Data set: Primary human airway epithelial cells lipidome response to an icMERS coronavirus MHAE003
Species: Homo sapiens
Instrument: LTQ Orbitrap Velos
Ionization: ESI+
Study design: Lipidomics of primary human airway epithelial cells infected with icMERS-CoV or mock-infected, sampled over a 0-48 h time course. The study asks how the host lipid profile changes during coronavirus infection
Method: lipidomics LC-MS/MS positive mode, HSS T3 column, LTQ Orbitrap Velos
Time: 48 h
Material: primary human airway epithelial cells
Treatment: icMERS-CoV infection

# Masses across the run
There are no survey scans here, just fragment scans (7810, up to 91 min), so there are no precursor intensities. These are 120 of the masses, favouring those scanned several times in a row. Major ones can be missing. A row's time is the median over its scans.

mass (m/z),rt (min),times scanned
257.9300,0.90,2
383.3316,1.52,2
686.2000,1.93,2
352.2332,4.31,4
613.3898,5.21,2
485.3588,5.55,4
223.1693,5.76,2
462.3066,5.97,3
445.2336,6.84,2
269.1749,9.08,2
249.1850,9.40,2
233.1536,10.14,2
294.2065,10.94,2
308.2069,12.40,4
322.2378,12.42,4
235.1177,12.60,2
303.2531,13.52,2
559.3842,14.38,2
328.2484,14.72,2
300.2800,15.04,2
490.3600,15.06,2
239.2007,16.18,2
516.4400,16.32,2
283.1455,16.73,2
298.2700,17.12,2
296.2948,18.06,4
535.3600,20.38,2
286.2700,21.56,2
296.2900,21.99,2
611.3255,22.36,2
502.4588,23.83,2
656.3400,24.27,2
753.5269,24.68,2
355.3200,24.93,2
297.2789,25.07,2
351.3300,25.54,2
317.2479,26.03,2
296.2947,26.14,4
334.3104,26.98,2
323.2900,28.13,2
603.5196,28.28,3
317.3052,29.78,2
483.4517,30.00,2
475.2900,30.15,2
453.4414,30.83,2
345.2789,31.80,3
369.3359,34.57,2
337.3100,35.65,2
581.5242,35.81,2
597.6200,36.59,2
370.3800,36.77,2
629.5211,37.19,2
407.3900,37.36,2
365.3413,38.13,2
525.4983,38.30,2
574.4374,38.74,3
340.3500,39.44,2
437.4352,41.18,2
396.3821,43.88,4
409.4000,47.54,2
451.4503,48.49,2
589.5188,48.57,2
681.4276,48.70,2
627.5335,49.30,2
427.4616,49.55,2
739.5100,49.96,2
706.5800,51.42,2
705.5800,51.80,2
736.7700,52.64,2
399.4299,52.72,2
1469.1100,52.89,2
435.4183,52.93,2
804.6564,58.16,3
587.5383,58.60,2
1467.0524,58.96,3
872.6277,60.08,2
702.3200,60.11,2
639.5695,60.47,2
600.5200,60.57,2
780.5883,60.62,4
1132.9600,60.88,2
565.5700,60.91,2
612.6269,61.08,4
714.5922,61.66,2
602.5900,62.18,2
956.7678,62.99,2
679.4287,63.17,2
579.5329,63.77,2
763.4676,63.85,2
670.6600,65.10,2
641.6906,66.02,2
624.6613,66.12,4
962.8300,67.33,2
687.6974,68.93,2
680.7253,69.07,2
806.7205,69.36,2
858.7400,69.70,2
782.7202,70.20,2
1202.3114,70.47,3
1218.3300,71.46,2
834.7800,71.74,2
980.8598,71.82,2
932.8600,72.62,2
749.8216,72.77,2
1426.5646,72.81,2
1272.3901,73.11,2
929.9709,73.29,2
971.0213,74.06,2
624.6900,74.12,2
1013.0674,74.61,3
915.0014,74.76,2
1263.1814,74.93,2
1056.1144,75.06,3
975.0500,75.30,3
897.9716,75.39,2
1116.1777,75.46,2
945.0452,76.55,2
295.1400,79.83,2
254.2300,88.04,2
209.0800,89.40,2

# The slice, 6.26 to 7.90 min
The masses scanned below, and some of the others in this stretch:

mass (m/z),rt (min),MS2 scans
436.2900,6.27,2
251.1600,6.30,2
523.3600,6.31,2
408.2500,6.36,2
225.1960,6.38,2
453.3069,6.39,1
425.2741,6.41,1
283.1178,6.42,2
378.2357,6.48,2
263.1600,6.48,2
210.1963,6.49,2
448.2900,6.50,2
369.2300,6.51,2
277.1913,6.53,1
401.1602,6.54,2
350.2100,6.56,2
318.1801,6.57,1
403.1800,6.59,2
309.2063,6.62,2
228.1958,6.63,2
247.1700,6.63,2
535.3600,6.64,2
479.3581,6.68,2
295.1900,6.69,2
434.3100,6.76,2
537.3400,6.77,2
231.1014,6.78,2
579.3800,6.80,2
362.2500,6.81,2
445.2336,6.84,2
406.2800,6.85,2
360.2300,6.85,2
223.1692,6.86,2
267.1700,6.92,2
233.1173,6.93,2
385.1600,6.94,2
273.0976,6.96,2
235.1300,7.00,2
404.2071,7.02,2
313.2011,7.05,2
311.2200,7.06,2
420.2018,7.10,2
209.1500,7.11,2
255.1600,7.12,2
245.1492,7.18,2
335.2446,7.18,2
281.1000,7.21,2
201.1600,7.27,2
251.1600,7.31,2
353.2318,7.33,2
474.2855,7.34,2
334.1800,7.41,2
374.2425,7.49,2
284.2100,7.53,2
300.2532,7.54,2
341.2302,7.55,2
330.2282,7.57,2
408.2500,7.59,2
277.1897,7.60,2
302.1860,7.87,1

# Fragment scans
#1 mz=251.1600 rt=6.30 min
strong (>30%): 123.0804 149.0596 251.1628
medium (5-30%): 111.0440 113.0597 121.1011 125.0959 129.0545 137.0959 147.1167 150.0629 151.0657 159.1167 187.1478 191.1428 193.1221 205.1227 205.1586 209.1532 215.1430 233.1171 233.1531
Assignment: No annotation.

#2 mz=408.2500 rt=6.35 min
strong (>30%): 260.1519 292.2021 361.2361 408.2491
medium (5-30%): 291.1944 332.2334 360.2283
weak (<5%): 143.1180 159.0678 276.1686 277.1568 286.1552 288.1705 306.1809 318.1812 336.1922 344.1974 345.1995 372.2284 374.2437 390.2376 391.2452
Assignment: Ranked ion formulas (unconfirmed): C19H39NO6P+, score 0.68. The first would be C19H38NO6P as [M+H]+. If C19H39NO6P+: assigned ions: 372.2284 C19H35NO4P+, 360.2283 C18H35NO4P+, 336.1922 C15H31NO5P+, 332.2334 C17H35NO3P+, 292.2021 C14H31NO3P+, 291.1944 C18H27O3+.

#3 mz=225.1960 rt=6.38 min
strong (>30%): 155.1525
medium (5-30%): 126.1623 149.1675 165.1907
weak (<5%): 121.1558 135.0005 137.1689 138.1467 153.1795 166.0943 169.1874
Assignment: The ion is C13H25N2O+. This scan alone may not settle the call. Some main peaks are unassigned, so the spectrum may be mixed.

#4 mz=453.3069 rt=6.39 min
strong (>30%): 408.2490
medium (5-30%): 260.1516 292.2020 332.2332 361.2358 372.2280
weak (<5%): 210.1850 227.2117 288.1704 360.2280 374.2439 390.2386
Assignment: Precursor loses C2H7N to 408.2490. Ranked ion formulas (unconfirmed): C23H41N4O5+, score 0.11.

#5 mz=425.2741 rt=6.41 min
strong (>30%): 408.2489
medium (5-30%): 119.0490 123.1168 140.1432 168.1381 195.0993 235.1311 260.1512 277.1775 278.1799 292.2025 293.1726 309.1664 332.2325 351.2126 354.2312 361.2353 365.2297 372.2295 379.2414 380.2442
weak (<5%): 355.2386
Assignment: Precursor loses NH3 to 408.2489. Ranked ion formulas (unconfirmed): C21H37N4O5+, score 0.71; C24H38N2NaO3+, score 0.08. If C21H37N4O5+: fragments: 408.2489 C21H34N3O5+, 372.2295 C21H30N3O3+, 332.2325 C19H30N3O2+, 292.2025 C16H26N3O2+, 277.1775 C12H25N2O5+, 168.1381 C10H18NO+, 140.1432 C9H18N+, 123.1168 C9H15+, 119.0490 C8H7O+.

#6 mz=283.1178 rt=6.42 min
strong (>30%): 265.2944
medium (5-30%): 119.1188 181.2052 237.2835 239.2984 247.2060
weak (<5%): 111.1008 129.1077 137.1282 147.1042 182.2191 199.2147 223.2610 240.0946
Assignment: Ion formula probably C14H19O6+. This scan alone may not settle the call. Some main peaks are unassigned, so the spectrum may be mixed.

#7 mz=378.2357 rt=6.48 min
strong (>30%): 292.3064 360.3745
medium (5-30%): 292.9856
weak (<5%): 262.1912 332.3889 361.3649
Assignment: Ion formula probably C20H32N3O4+. This scan alone may not settle the call. Some main peaks are unassigned, so the spectrum may be mixed.

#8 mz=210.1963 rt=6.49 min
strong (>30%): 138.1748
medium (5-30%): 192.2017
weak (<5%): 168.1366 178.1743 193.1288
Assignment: Ion formula probably C12H24N3+. This scan alone may not settle the call. Some main peaks are unassigned, so the spectrum may be mixed.

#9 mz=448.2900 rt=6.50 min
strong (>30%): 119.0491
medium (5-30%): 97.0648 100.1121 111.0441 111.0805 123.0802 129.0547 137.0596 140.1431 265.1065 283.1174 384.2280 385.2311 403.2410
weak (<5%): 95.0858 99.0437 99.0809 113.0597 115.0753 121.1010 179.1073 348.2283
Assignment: Fragments with one fitting formula: 140.1431 C9H18N+, 100.1121 C6H14N+.

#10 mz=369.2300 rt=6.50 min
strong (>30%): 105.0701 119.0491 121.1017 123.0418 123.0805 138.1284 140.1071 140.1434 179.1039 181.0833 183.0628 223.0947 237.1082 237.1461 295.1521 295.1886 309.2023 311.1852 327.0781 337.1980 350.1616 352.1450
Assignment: Fragments with one fitting formula: 140.1434 C9H18N+, 138.1284 C9H16N+, 121.1017 C9H13+, 105.0701 C8H9+.

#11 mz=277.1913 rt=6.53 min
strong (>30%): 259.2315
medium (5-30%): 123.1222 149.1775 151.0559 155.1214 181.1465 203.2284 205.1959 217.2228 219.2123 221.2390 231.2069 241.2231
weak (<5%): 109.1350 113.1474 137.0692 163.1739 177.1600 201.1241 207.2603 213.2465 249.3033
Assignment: Ion formula probably C16H25N2O2+. This scan alone may not settle the call. Some main peaks are unassigned, so the spectrum may be mixed.

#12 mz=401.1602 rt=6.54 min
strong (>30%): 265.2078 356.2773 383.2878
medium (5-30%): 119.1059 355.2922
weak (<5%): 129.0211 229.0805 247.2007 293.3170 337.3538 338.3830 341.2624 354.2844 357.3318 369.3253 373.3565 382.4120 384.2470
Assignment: Ion formula probably C22H25O7+. This scan alone may not settle the call. Some main peaks are unassigned, so the spectrum may be mixed.

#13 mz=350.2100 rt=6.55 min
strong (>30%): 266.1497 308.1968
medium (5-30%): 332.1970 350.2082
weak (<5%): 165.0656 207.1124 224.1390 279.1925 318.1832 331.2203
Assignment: Likely formula C18H27N3O4 ([M+H]+, ion C18H28N3O4+). Estimated probability 0.74.
Peak assignments:
350.2082 precursor
332.1970 C18H26N3O3+ (H2O lost)
308.1968 C16H26N3O3+ (C2H2O lost)
266.1497 C13H20N3O3+ (C5H8O lost)

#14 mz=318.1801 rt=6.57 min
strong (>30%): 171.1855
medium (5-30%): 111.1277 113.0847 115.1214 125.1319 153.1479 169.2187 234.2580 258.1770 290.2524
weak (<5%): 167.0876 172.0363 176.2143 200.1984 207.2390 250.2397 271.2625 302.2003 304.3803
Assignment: Fragments with one fitting formula: 171.1855 C10H23N2+, 125.1319 C9H17+.

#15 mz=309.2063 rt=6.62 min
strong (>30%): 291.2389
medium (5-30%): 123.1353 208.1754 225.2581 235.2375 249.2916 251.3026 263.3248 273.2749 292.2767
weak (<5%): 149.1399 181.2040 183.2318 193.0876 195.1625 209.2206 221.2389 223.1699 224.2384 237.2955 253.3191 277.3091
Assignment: Ion formula probably C18H29O4+. This scan alone may not settle the call. Some main peaks are unassigned, so the spectrum may be mixed.

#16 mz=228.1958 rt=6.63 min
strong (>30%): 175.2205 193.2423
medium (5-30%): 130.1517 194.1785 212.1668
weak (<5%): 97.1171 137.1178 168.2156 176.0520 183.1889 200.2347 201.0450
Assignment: Ion formula probably C13H26NO2+. This scan alone may not settle the call. Some main peaks are unassigned, so the spectrum may be mixed.

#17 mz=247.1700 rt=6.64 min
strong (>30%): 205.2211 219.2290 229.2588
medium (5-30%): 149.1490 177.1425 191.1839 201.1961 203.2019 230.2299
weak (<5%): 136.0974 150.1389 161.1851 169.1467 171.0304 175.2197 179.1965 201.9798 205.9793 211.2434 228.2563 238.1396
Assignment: Ion formula probably C16H23O2+. This scan alone may not settle the call. Some main peaks are unassigned, so the spectrum may be mixed.

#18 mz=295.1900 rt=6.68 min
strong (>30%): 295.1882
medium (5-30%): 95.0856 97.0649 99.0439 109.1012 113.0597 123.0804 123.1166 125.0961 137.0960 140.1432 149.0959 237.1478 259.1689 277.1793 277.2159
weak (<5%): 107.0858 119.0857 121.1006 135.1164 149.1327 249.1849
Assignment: The ion is C17H27O4+. Estimated probability 0.98.
Peak assignments:
295.1882 precursor
277.1793 C17H25O3+ (H2O lost)
259.1689 C17H23O2+ (2 H2O lost)
249.1849 C16H25O2+ (CH2O2 lost)
237.1478 C14H21O3+ (C3H6O lost)
149.1327 C11H17+ (C6H10O4 lost)
149.0959 C10H13O+ (C7H14O3 lost)
137.0960 C9H13O+ (C8H14O3 lost)
135.1164 C10H15+ (C7H12O4 lost)
125.0961 C8H13O+ (C9H14O3 lost)
123.1166 C9H15+ (C8H12O4 lost)
123.0804 C8H11O+ (C9H16O3 lost)
121.1006 C9H13+ (C8H14O4 lost)
119.0857 C9H11+ (C8H16O4 lost)
113.0597 C6H9O2+ (C11H18O2 lost)
109.1012 C8H13+ (C9H14O4 lost)
107.0858 C8H11+ (C9H16O4 lost)
99.0439 C5H7O2+ (C12H20O2 lost)
97.0649 C6H9O+ (C11H18O3 lost)
95.0856 C7H11+

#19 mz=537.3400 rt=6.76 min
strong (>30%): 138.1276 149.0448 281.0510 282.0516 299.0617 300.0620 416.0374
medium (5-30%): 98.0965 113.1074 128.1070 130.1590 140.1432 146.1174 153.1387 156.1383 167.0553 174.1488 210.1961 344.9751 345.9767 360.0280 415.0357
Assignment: Fragments with one fitting formula: 153.1387 C9H17N2+, 140.1432 C9H18N+, 138.1276 C9H16N+, 130.1590 C8H20N+, 113.1074 C6H13N2+, 98.0965 C6H12N+.

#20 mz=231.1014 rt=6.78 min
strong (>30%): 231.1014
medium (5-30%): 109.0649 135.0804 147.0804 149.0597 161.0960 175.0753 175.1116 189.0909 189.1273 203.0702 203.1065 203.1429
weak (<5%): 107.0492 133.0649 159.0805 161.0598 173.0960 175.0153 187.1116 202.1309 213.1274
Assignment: The ion is C14H15O3+. Estimated probability 0.98.
Peak assignments:
231.1014 precursor
203.1065 C13H15O2+ (CO lost)
203.0702 C12H11O3+ (C2H4 lost)
189.0909 C12H13O2+ (C2H2O lost)
187.1116 C13H15O+ (CO2 lost)
175.1116 C12H15O+ (C2O2 lost)
175.0753 C11H11O2+ (C3H4O lost)
173.0960 C12H13O+ (C2H2O2 lost)
161.0960 C11H13O+ (C3H2O2 lost)
161.0598 C10H9O2+ (C4H6O lost)
159.0805 C11H11O+ (C3H4O2 lost)
149.0597 C9H9O2+ (C5H6O lost)
147.0804 C10H11O+ (C4H4O2 lost)
135.0804 C9H11O+ (C5H4O2 lost)
133.0649 C9H9O+ (C5H6O2 lost)
109.0649 C7H9O+ (C7H6O2 lost)
107.0492 C7H7O+ (C7H8O2 lost)

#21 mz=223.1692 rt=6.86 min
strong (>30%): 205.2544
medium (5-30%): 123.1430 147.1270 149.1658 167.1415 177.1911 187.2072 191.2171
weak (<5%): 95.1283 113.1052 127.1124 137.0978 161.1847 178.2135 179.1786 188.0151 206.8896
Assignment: The ion is C14H23O2+. This scan alone may not settle the call. Some main peaks are unassigned, so the spectrum may be mixed.

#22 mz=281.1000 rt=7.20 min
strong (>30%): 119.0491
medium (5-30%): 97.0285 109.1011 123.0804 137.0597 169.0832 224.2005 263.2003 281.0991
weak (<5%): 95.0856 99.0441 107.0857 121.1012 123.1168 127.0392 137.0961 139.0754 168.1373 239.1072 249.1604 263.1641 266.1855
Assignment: The ion is C14H17O6+. Estimated probability 0.95.
Peak assignments:
281.0991 precursor
137.0961 C9H13O+ (C5H4O5 lost)
137.0597 C8H9O2+ (C6H8O4 lost)
127.0392 C6H7O3+ (C8H10O3 lost)
123.0804 C8H11O+ (C6H6O5 lost)
121.1012 C9H13+ (C5H4O6 lost)
119.0491 C8H7O+ (C6H10O5 lost)
109.1011 C8H13+ (C6H4O6 lost)
97.0285 C5H5O2+ (C9H12O4 lost)

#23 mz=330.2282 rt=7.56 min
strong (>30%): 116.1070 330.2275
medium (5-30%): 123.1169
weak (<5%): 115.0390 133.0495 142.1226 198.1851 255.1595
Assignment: Likely formula C17H31NO5 ([M+H]+, ion C17H32NO5+). Estimated probability 0.96. Likely class: Fatty Acyls.
Peak assignments:
330.2275 precursor
142.1226 C8H16NO+ (C9H16O4 lost)
123.1169 C9H15+
116.1070 C6H14NO+
115.0390 C5H7O3+
Possible structures for C17H31NO5 [M+H]+ (probability):
COCCN1C(C)(C)CC(OC(=O)CCCC(=O)O)CC1(C)C (in silico) (9%)
COCCN1C(C)(C)CC(OC(=O)CCC(=O)OC)CC1(C)C (in silico) (6%)
something else (85%)

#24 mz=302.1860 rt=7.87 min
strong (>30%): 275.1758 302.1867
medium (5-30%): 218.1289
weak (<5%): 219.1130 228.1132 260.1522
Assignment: Likely formula C17H23N3O2 ([M+H]+, ion C17H24N3O2+). Estimated probability 0.95.
Peak assignments:
302.1867 precursor
275.1758 C16H23N2O2+ (HCN lost)
218.1289 C12H16N3O+ (C5H8O lost)

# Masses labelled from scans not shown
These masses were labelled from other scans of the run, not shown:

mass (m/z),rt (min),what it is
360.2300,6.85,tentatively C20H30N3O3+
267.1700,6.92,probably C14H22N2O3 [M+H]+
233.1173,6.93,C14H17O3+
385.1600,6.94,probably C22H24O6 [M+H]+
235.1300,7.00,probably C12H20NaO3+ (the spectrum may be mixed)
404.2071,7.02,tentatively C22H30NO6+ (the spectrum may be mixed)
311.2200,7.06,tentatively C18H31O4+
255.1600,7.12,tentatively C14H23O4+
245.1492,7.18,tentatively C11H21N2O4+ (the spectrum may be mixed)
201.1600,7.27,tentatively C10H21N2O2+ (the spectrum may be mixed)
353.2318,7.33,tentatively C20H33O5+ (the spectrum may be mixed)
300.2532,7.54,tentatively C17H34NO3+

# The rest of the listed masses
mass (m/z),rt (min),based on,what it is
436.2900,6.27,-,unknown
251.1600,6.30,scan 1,unknown
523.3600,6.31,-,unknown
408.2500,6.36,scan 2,unknown
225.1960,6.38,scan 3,probably C13H25N2O+ (the spectrum may be mixed)
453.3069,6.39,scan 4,unknown
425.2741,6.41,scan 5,unknown
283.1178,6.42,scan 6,tentatively C14H19O6+ (the spectrum may be mixed)
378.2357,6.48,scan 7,tentatively C20H32N3O4+ (the spectrum may be mixed)
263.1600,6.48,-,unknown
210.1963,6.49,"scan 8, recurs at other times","tentatively C12H24N3+ (the spectrum may be mixed) (perhaps background, or a peak's tail)"
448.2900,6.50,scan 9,unknown
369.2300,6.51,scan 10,unknown
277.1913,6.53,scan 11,tentatively C16H25N2O2+ (the spectrum may be mixed)
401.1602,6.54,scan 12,tentatively C22H25O7+ (the spectrum may be mixed)
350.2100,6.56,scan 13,probably C18H27N3O4 [M+H]+
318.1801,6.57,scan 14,unknown
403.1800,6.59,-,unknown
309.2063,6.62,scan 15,tentatively C18H29O4+ (the spectrum may be mixed)
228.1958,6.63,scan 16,tentatively C13H26NO2+ (the spectrum may be mixed)
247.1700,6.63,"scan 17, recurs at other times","tentatively C16H23O2+ (the spectrum may be mixed) (perhaps background, or a peak's tail)"
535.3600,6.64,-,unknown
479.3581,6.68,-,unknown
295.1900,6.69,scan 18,C17H27O4+
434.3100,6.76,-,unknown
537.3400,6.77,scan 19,unknown
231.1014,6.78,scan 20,C14H15O3+
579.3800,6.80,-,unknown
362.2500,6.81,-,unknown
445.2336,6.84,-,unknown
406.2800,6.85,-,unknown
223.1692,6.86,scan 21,probably C14H23O2+ (the spectrum may be mixed)
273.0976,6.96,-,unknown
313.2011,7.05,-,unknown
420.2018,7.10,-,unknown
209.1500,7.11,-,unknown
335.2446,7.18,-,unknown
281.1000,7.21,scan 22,C14H17O6+
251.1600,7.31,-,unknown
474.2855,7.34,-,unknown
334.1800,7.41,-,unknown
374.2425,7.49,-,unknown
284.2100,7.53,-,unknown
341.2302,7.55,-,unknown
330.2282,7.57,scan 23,probably C17H31NO5 [M+H]+
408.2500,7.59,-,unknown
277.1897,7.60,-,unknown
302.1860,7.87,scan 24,probably C17H23N3O2 [M+H]+